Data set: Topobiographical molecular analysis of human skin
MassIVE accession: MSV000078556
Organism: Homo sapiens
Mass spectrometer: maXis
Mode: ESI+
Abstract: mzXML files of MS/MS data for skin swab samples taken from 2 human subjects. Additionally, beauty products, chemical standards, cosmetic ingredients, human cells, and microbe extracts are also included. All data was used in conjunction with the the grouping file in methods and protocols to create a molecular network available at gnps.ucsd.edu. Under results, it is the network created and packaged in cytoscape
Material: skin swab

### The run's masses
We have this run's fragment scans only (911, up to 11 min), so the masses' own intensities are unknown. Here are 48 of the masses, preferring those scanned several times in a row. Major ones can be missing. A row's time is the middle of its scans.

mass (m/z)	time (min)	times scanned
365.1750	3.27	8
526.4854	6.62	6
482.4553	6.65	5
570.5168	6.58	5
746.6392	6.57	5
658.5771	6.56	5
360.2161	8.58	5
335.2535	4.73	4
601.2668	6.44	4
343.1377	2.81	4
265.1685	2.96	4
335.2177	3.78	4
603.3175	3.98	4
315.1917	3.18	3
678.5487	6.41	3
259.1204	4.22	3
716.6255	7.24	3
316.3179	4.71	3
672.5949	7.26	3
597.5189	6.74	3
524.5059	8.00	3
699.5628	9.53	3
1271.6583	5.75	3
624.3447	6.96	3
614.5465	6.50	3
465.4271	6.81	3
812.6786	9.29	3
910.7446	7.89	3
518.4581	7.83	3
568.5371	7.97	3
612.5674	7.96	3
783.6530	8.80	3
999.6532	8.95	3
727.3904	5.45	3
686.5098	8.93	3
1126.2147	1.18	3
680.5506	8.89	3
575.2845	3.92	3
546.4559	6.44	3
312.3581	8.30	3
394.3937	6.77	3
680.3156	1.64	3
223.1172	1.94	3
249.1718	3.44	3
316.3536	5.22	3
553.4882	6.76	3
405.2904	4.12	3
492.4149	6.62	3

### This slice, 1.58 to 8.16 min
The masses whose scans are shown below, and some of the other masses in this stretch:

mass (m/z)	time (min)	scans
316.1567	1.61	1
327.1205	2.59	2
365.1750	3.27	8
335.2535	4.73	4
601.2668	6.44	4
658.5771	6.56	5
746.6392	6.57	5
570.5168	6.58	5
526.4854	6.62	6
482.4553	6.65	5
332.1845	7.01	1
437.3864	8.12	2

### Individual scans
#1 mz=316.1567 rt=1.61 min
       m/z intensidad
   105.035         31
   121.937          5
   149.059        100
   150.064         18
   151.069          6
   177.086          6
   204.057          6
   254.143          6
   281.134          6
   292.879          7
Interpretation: Best ion formula, uncertain: C18H22NO4+. This scan alone may not settle the call.
Fragment ions:
- 105.035: C7H5O+
- 149.059: C9H9O2+ (loss of C9H13NO2)

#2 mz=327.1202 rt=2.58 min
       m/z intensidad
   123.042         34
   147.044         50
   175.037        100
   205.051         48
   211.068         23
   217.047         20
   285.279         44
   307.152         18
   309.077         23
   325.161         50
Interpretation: Best ion formula, uncertain: C19H19O5+. This scan alone may not settle the call.

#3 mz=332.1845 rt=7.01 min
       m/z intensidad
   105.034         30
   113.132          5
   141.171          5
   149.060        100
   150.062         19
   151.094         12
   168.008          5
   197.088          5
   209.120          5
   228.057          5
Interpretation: Best ion formula, uncertain: C19H26NO4+. This scan alone may not settle the call.
Fragment ions:
- 105.034: C7H5O+
- 113.132: C8H17+
- 149.060: C9H9O2+ (loss of C10H17NO2)

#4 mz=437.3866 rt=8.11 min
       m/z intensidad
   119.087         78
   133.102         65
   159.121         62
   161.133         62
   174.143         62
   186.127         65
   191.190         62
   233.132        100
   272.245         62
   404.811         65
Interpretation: Best ion formula, uncertain: C28H50N2Na+.

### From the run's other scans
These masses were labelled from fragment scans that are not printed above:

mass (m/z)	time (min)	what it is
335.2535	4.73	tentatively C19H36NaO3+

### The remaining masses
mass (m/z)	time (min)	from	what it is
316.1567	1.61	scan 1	tentatively C18H22NO4+
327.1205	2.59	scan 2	tentatively C19H19O5+
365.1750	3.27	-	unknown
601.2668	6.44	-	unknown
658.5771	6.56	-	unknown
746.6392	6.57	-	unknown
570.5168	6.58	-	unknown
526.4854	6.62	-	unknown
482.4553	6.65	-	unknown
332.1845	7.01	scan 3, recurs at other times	tentatively C19H26NO4+ (perhaps background, or a peak's tail)
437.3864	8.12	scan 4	tentatively C28H50N2Na+